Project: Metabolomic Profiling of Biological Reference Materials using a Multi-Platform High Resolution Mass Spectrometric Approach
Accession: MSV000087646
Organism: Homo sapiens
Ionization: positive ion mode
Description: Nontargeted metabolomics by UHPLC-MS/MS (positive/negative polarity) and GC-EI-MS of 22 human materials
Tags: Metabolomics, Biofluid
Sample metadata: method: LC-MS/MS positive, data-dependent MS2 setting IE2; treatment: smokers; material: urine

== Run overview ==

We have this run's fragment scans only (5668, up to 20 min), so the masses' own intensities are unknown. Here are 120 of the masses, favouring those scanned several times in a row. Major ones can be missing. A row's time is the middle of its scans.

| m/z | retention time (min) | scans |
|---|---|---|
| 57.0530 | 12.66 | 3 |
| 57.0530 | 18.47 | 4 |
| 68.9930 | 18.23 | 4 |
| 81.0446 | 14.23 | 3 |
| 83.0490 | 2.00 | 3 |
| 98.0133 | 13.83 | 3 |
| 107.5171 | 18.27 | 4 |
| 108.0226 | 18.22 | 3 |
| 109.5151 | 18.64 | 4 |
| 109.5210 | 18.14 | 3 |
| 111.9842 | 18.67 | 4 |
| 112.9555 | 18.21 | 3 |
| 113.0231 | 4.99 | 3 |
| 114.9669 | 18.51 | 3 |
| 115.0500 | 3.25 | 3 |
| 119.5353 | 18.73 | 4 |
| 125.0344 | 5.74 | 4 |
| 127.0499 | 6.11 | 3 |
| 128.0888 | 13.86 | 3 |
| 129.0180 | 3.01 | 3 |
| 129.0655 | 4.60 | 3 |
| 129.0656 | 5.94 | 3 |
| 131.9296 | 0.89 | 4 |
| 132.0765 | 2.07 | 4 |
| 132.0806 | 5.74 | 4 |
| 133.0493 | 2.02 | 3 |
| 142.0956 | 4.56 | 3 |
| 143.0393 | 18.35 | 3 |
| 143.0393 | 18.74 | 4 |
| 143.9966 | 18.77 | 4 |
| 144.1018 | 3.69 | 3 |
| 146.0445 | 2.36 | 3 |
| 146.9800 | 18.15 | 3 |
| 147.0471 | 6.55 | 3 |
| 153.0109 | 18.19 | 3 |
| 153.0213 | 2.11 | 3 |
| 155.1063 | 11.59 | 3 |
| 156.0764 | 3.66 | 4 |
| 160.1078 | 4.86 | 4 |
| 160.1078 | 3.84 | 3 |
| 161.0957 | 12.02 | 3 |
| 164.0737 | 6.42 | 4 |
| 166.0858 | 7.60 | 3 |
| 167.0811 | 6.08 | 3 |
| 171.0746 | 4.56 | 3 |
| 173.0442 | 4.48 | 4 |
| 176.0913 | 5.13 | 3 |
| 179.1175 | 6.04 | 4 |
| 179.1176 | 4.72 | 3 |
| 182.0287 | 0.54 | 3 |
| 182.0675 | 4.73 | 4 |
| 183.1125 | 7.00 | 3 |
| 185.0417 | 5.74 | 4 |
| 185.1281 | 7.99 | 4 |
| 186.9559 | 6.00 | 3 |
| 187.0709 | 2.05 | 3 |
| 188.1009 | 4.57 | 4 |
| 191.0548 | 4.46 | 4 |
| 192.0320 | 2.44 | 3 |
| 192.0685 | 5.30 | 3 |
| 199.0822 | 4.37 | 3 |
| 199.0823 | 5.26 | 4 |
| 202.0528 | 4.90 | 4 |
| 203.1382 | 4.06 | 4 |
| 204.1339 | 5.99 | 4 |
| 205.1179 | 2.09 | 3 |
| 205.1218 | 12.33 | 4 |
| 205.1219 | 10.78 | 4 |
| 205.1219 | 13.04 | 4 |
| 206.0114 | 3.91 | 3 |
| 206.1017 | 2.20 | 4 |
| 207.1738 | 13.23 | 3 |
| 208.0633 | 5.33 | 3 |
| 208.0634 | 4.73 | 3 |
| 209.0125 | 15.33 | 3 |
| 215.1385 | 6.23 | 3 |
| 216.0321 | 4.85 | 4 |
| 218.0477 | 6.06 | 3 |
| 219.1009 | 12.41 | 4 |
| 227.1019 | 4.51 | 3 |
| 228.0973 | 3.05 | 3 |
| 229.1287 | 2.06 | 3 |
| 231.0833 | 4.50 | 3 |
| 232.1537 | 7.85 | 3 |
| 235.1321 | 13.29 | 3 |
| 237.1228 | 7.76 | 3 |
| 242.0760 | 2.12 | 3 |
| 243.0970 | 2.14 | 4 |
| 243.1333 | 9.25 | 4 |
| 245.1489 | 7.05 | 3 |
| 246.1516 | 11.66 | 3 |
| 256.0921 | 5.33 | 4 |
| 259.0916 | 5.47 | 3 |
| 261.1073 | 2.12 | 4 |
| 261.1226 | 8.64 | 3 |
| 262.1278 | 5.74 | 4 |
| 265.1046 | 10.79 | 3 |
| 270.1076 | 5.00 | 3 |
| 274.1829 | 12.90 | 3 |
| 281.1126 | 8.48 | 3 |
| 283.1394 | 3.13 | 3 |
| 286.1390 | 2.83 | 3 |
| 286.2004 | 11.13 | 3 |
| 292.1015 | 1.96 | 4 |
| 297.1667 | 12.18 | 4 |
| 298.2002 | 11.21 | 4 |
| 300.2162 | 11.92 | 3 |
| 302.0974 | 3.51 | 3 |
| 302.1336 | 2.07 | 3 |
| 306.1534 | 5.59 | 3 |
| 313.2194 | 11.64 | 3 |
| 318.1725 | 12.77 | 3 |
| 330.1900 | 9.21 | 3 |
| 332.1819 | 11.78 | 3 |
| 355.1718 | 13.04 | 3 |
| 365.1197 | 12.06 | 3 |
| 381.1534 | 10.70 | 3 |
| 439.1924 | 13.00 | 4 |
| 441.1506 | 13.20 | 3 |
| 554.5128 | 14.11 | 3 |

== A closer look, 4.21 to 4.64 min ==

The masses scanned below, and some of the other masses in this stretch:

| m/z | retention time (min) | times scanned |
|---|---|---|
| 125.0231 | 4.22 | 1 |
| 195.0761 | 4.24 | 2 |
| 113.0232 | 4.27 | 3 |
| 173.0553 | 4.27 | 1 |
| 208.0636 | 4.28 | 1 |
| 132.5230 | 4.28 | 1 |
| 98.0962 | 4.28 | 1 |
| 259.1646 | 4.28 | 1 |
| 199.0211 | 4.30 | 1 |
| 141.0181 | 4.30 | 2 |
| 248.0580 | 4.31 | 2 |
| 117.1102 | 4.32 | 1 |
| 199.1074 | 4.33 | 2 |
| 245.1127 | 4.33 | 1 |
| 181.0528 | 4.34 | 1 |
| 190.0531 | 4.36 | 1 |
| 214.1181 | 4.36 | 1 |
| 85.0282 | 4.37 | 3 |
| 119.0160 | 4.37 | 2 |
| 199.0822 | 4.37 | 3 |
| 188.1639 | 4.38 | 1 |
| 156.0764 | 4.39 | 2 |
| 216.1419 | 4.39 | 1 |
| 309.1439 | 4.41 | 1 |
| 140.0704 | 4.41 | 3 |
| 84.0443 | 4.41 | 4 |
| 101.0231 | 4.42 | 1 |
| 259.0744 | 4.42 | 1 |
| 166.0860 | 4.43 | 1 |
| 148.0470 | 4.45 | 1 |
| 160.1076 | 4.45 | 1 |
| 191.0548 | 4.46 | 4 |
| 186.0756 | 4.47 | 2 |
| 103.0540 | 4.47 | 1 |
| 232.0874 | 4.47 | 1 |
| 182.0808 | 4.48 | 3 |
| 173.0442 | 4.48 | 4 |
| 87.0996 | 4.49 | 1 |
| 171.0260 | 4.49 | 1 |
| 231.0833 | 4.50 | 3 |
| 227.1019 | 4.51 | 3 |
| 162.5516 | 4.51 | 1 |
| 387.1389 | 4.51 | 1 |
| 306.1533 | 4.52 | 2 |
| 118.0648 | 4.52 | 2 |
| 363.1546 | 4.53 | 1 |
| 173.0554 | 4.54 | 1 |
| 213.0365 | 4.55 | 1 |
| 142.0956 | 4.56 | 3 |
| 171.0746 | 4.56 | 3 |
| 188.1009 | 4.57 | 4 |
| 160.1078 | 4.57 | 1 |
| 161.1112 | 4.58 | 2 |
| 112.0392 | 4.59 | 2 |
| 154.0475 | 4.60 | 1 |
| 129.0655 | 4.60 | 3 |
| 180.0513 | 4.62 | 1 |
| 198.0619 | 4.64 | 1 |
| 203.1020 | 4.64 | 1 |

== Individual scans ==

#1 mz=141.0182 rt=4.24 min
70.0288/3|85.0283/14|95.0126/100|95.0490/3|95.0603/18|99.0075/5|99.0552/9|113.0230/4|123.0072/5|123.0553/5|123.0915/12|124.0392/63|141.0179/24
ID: Composition C6H5O4+; not identified further.
Assigned peaks: 85.0283 = C4H5O2+; 95.0126 = C5H3O2+; 99.0075 = C4H3O3+; 113.0230 = C5H5O3+; 141.0179 = precursor

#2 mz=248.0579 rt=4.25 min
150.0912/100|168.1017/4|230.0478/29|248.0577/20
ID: Likely formula C9H13NO5S ([M+H]+, ion C9H14NO5S+).
Assigned peaks: 150.0912 = C9H12NO+; 168.1017 = C9H14NO2+; 230.0478 = C9H12NO4S+; 248.0577 = precursor
Possible structures for C9H13NO5S [M+H]+ (probability): 15% Phenylephrine 3-O-sulfate, CNCC(O)c1cccc(OS(=O)(=O)O)c1; 85% none of these

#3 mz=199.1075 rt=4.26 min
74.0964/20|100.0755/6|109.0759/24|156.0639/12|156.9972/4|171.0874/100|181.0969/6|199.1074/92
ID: Composition C9H15N2O3+; not identified further. This scan alone may not settle the call.

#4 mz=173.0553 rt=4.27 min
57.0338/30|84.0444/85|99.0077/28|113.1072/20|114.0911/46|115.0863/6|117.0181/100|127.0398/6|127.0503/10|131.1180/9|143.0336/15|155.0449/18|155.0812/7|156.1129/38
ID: Likely formula C6H8N2O4 ([M+H]+, ion C6H9N2O4+).
Assigned peaks: 57.0338 = C3H5O+; 84.0444 = C4H6NO+; 99.0077 = C4H3O3+; 117.0181 = C4H5O4+; 127.0503 = C5H7N2O2+; 155.0449 = C6H7N2O3+
Possible structures (probability): 20% O=C(O)C1NCC2ONC(=O)C21 as [M+H]+; 11% hydantoin-5-propionic acid, O=C(O)CCC1NC(=O)NC1=O as [M+H]+; 9% O=C1NOC2C1CNC2C(=O)O as [M+H]+; 4% N-carbamyl-glutamine, NC(=O)NC(CCC(=O)O)C(=O)O as [M+H-H2O]+; 56% none of these

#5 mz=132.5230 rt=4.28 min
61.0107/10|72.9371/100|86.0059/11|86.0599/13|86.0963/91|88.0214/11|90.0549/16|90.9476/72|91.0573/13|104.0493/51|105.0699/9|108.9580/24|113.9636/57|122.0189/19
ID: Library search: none. No formula scored well.

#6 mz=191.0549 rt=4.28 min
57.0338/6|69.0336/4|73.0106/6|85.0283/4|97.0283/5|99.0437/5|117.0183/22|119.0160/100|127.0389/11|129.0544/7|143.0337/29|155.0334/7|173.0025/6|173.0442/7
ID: Composition C7H11O6+; not identified further.

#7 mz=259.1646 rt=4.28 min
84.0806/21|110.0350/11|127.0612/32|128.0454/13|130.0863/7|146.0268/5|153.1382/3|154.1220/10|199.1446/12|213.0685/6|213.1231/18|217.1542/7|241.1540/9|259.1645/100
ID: Likely formula C12H22N2O4 ([M+H]+, ion C12H23N2O4+).
Assigned peaks: 84.0806 = C5H10N+; 130.0863 = C6H12NO2+; 153.1382 = C9H17N2+; 154.1220 = C9H16NO+; 199.1446 = C10H19N2O2+; 213.1231 = C10H17N2O3+; 217.1542 = C10H21N2O3+; 241.1540 = C12H21N2O3+; 259.1645 = precursor
Possible structures for C12H22N2O4 [M+H]+ (probability): 5% CC(=O)NC(CCCCNC(C)C(C)=O)C(=O)O (in silico); 5% CCCC(=O)NCCCCC(NC(C)=O)C(=O)O (in silico); 90% none of these

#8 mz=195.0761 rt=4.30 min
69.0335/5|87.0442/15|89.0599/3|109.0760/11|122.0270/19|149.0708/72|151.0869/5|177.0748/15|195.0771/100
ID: Composition C9H11N2O3+; not identified further.
Assigned peaks: 69.0335 = C4H5O+; 87.0442 = C4H7O2+; 109.0760 = C6H9N2+; 149.0708 = C8H9N2O+; 151.0869 = C8H11N2O+; 195.0771 = precursor
Possible structures for C9H10N2O3 [M+H]+ (probability): 20% 2-[(2-methylpyridine-4-carbonyl)amino]acetic acid, Cc1cc(C(=O)NCC(=O)O)ccn1; 6% 2-[(6-methylpyridine-3-carbonyl)amino]acetic acid, Cc1ccc(C(=O)NCC(=O)O)cn1 (in silico); 4% 2-[(5-methylpyridine-3-carbonyl)amino]acetic acid, Cc1cncc(C(=O)NCC(=O)O)c1; 70% none of these

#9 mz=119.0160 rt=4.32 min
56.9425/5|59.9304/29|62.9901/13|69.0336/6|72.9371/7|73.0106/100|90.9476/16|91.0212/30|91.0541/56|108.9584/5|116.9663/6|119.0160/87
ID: Best ion formula, uncertain: C4H7O2S+.
Assigned peaks: 62.9901 = CH3OS+; 69.0336 = C4H5O+; 73.0106 = C3H5S+; 91.0212 = C3H7OS+; 119.0160 = precursor

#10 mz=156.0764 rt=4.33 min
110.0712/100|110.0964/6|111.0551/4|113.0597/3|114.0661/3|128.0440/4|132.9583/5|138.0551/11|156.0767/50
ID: Likely histidine, NC(Cc1c[nH]cn1)C(=O)O (C6H9N3O2, [M+H]+).
Assigned peaks: 110.0712 = C5H8N3+ histidine immonium; 111.0551 = C5H7N2O+; 156.0767 = precursor
Possible structures for C6H9N3O2 [M+H]+ (probability): 73% histidine, NC(Cc1c[nH]cn1)C(=O)O; 27% none of these

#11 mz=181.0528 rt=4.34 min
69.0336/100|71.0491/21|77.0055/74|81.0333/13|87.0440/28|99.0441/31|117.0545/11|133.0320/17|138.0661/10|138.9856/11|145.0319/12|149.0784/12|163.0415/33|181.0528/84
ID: Best ion formula, uncertain: C6H13O4S+.
Assigned peaks: 69.0336 = C4H5O+; 71.0491 = C4H7O+; 77.0055 = C2H5OS+; 81.0333 = C5H5O+; 87.0440 = C4H7O2+; 99.0441 = C5H7O2+; 117.0545 = C5H9O3+; 133.0320 = C5H9O2S+; 145.0319 = C6H9O2S+; 163.0415 = C6H11O3S+; 181.0528 = precursor

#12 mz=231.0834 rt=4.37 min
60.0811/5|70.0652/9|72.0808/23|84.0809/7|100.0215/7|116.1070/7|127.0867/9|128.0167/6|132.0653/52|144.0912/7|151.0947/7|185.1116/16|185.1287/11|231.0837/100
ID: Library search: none. No formula scored well. Small ions: 127.0867 C6H11N2O+, 72.0808 C4H10N+, 70.0652 C4H8N+.

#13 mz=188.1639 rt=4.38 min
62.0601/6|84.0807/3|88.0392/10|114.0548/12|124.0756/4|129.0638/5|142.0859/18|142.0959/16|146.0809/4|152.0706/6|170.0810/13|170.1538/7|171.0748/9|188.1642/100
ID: Best ion formula, uncertain: C10H22NO2+.

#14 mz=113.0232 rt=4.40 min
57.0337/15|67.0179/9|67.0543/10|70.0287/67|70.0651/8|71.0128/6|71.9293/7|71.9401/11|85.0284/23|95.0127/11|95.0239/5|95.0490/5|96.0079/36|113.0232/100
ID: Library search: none. No formula scored well. Precursor loses H2O to 95.0127, CO to 85.0284, CH2O2 to 67.0179. Small ions: 95.0127 C5H3O2+, 85.0284 C4H5O2+, 71.0128 C3H3O2+, 67.0179 C4H3O+, 57.0337 C3H5O+.

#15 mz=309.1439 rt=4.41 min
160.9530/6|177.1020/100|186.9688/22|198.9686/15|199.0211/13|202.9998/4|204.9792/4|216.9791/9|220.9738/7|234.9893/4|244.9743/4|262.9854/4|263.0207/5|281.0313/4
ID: Likely formula C15H20N2O5 ([M+H]+, ion C15H21N2O5+).
Assigned peaks: 177.1020 = C10H13N2O+

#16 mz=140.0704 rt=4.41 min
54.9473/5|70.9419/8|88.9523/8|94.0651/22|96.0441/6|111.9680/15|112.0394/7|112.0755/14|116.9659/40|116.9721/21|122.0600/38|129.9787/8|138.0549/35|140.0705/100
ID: Composition C7H10NO2+; not identified further.

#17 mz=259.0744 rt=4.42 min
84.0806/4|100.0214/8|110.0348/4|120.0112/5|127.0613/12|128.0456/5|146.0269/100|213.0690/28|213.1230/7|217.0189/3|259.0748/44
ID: Best ion formula, uncertain: C10H15N2O4S+.
Assigned peaks: 84.0806 = C5H10N+; 100.0214 = C4H6NS+; 120.0112 = C3H6NO2S+; 146.0269 = C5H8NO2S+; 213.0690 = C9H13N2O2S+; 259.0748 = precursor

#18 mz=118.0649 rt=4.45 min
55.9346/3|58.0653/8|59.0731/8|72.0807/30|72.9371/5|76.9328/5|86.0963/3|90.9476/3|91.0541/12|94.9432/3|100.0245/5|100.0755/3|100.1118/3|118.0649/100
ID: Composition C8H8N+; not identified further.

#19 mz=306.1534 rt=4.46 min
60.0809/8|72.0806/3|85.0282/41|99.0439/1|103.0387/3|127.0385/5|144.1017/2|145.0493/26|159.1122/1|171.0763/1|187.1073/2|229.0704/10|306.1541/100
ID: Probably CAR 6:1;O3, C13H23NO7, as [M+H]+.
Assigned peaks: 60.0809 = C3H10N+; 72.0806 = C4H10N+; 85.0282 = C4H5O2+; 103.0387 = C4H7O3+; 127.0385 = C6H7O3+; 144.1017 = C7H14NO2+; 145.0493 = C6H9O4+; 229.0704 = C10H13O6+; 306.1541 = precursor

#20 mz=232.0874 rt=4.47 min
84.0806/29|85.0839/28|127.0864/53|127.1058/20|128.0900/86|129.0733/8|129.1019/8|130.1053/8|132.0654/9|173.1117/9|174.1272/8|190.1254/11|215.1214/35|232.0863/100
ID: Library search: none. No formula scored well. Small ions: 129.1019 C6H13N2O+, 127.0864 C6H11N2O+.

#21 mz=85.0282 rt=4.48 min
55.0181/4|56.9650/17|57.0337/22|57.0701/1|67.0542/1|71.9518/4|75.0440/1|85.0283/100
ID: Likely formula C4H4O2 ([M+H]+, ion C4H5O2+).
Assigned peaks: 55.0181 = C3H3O+; 57.0337 = C3H5O+; 85.0283 = precursor

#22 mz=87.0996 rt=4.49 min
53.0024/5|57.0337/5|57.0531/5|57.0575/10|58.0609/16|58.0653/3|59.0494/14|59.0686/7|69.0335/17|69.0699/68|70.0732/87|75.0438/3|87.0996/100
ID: Composition C5H12N+; not identified further. What was isolated is the M+1 isotope of that ion.

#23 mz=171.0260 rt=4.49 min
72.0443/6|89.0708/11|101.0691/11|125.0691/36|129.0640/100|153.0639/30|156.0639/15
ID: Best ion formula, uncertain: C5H8NaO5+. This ion alone may not settle the call. Some main peaks are unassigned, so the spectrum may be mixed.

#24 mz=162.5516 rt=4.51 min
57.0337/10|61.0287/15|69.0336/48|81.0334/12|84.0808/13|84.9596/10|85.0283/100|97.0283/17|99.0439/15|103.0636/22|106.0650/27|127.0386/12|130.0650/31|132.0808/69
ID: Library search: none. No formula scored well.

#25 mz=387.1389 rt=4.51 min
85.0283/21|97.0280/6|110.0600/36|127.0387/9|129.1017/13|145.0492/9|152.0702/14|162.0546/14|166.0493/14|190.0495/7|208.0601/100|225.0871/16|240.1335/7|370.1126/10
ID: Tentatively 3-Hydroxykynurenine glucoside, Nc1c(OC2OC(CO)C(O)C(O)C2O)cccc1C(=O)CC(N)C(=O)O or a related isomer (C16H22N2O9, [M+H]+).
Assigned peaks: 85.0283 = C4H5O2+; 97.0280 = C5H5O2+; 110.0600 = C6H8NO+; 127.0387 = C6H7O3+; 129.1017 = C6H13N2O+; 145.0492 = C6H9O4+; 152.0702 = C8H10NO2+; 162.0546 = C9H8NO2+; 166.0493 = C8H8NO3+; 190.0495 = C10H8NO3+; 208.0601 = C10H10NO4+; 225.0871 = C10H13N2O4+; 370.1126 = C16H20NO9+
Possible structures for C16H22N2O9 [M+H]+ (probability): 35% 3-Hydroxykynurenine glucoside, Nc1c(OC2OC(CO)C(O)C(O)C2O)cccc1C(=O)CC(N)C(=O)O; 65% none of these

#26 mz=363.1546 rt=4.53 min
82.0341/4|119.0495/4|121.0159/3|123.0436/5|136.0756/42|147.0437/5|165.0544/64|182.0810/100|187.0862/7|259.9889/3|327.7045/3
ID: Composition C18H23N2O6+; not identified further.
Assigned peaks: 119.0495 = C8H7O+; 123.0436 = C7H7O2+; 136.0756 = C8H10NO+; 147.0437 = C9H7O2+; 165.0544 = C9H9O3+; 182.0810 = C9H12NO3+; 187.0862 = C11H11N2O+

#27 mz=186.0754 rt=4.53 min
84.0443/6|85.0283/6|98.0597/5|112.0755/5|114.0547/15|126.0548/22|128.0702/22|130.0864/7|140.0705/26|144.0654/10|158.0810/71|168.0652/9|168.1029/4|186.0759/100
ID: Composition C8H12NO4+; not identified further.
Assigned peaks: 84.0443 = C4H6NO+; 85.0283 = C4H5O2+; 98.0597 = C5H8NO+; 112.0755 = C6H10NO+; 114.0547 = C5H8NO2+; 126.0548 = C6H8NO2+; 128.0702 = C6H10NO2+; 130.0864 = C6H12NO2+; 140.0705 = C7H10NO2+; 144.0654 = C6H10NO3+; 158.0810 = C7H12NO3+; 168.0652 = C8H10NO3+; 186.0759 = precursor

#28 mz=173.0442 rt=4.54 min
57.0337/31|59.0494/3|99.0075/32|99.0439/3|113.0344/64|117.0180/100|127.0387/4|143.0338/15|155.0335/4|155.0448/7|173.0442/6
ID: Composition C7H9O5+; not identified further.
Assigned peaks: 57.0337 = C3H5O+; 99.0075 = C4H3O3+; 117.0180 = C4H5O4+; 127.0387 = C6H7O3+; 143.0338 = C6H7O4+; 173.0442 = precursor

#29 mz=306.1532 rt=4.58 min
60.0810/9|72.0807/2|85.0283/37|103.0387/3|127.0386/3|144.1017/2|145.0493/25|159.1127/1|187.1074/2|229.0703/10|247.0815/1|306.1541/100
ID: Probably CAR 6:1;O3, C13H23NO7, as [M+H]+.
Assigned peaks: 60.0810 = C3H10N+; 72.0807 = C4H10N+; 85.0283 = C4H5O2+; 103.0387 = C4H7O3+; 127.0386 = C6H7O3+; 144.1017 = C7H14NO2+; 145.0493 = C6H9O4+; 229.0703 = C10H13O6+; 306.1541 = precursor

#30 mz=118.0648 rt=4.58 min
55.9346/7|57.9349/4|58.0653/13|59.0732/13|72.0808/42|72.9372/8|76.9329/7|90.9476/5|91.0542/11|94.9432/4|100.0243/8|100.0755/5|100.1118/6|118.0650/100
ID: Composition C8H8N+; not identified further.

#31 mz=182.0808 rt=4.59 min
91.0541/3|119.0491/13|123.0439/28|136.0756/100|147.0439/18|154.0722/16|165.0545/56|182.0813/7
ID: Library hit: Tyrosine; C9H11NO3; [M+H]+; O=C(O)C(N)Cc1ccc(O)cc1.
Assigned peaks: 91.0541 = C7H7+; 119.0491 = C8H7O+; 123.0439 = C7H7O2+; 136.0756 = C8H10NO+; 147.0439 = C9H7O2+; 165.0545 = C9H9O3+; 182.0813 = precursor

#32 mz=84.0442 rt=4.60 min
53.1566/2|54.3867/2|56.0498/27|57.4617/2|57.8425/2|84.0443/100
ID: Composition C4H6NO+; not identified further. This scan alone may not settle the call.
Assigned peaks: 56.0498 = C3H6N+; 84.0443 = precursor

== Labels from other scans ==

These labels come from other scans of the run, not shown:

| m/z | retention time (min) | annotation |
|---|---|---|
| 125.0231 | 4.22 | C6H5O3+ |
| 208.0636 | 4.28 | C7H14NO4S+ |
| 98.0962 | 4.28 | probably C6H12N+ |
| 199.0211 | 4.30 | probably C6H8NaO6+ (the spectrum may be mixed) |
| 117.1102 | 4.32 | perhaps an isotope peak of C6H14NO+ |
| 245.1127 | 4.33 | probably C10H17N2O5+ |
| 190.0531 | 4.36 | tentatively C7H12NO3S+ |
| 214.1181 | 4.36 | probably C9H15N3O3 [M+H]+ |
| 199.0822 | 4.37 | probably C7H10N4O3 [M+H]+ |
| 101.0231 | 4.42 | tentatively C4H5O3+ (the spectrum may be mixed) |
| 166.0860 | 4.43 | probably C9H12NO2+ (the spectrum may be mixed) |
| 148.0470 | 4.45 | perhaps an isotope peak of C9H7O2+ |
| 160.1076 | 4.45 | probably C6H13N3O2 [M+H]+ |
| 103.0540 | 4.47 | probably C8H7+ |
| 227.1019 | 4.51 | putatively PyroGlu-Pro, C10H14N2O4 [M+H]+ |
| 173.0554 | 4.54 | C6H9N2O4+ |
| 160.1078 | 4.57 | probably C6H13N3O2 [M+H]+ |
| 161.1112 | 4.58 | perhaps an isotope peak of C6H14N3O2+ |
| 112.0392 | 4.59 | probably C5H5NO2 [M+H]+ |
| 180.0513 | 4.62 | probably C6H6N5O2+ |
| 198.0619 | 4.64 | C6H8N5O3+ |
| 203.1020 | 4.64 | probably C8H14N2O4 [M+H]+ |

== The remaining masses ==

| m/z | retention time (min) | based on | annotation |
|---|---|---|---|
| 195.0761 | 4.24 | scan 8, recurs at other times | C9H11N2O3+ (perhaps background, or a peak's tail) |
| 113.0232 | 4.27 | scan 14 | unassigned |
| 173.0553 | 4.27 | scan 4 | probably C6H8N2O4 [M+H]+ |
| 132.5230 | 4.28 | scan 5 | unassigned |
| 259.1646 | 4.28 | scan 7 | probably C12H22N2O4 [M+H]+ |
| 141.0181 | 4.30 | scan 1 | C6H5O4+ |
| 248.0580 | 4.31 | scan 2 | probably C9H13NO5S [M+H]+ |
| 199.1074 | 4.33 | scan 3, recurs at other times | probably C9H15N2O3+ (perhaps background, or a peak's tail) |
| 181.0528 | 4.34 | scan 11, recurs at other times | tentatively C6H13O4S+ (perhaps background, or a peak's tail) |
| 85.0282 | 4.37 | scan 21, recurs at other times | probably C4H4O2 [M+H]+ (perhaps background, or a peak's tail) |
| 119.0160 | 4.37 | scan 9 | tentatively C4H7O2S+ |
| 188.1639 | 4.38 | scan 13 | tentatively C10H22NO2+ |
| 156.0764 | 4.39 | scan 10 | likely histidine, C6H9N3O2 [M+H]+ |
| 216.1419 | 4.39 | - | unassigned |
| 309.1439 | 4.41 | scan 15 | probably C15H20N2O5 [M+H]+ |
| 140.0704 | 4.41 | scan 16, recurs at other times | probably C7H10NO2+ (perhaps background, or a peak's tail) |
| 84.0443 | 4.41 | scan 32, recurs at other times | probably C4H6NO+ (perhaps background, or a peak's tail) |
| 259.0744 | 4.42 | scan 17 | tentatively C10H15N2O4S+ |
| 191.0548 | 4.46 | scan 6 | probably C7H11O6+ |
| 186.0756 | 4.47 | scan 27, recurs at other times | C8H12NO4+ (perhaps background, or a peak's tail) |
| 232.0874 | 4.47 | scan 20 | unassigned |
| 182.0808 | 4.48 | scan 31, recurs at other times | putatively Tyrosine, C9H11NO3 [M+H]+ (perhaps background, or a peak's tail) |
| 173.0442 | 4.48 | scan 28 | C7H9O5+ |
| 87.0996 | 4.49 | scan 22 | perhaps an isotope peak of C5H12N+ |
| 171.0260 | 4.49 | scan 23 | tentatively C5H8NaO5+ (the spectrum may be mixed) |
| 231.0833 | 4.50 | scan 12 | unassigned |
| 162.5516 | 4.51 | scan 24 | unassigned |
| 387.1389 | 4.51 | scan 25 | tentatively 3-Hydroxykynurenine glucoside or an isomer, C16H22N2O9 [M+H]+ |
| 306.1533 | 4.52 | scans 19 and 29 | likely CAR 6:1;O3, C13H23NO7 [M+H]+ |
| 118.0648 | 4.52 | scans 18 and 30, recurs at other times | probably C8H8N+ (perhaps background, or a peak's tail) |
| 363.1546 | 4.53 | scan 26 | C18H23N2O6+ |
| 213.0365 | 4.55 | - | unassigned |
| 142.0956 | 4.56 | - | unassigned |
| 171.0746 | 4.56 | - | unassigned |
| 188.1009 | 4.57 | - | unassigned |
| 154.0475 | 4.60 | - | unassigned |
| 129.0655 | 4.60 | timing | probably [M+NH4]+ of the molecule that gives 112.0392 (C5H5NO2) |

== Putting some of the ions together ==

- At 4.59 min, 2 masses probably come from one molecule, C5H5NO2: 112.0392 [M+H]+ and 129.0655 [M+NH4]+.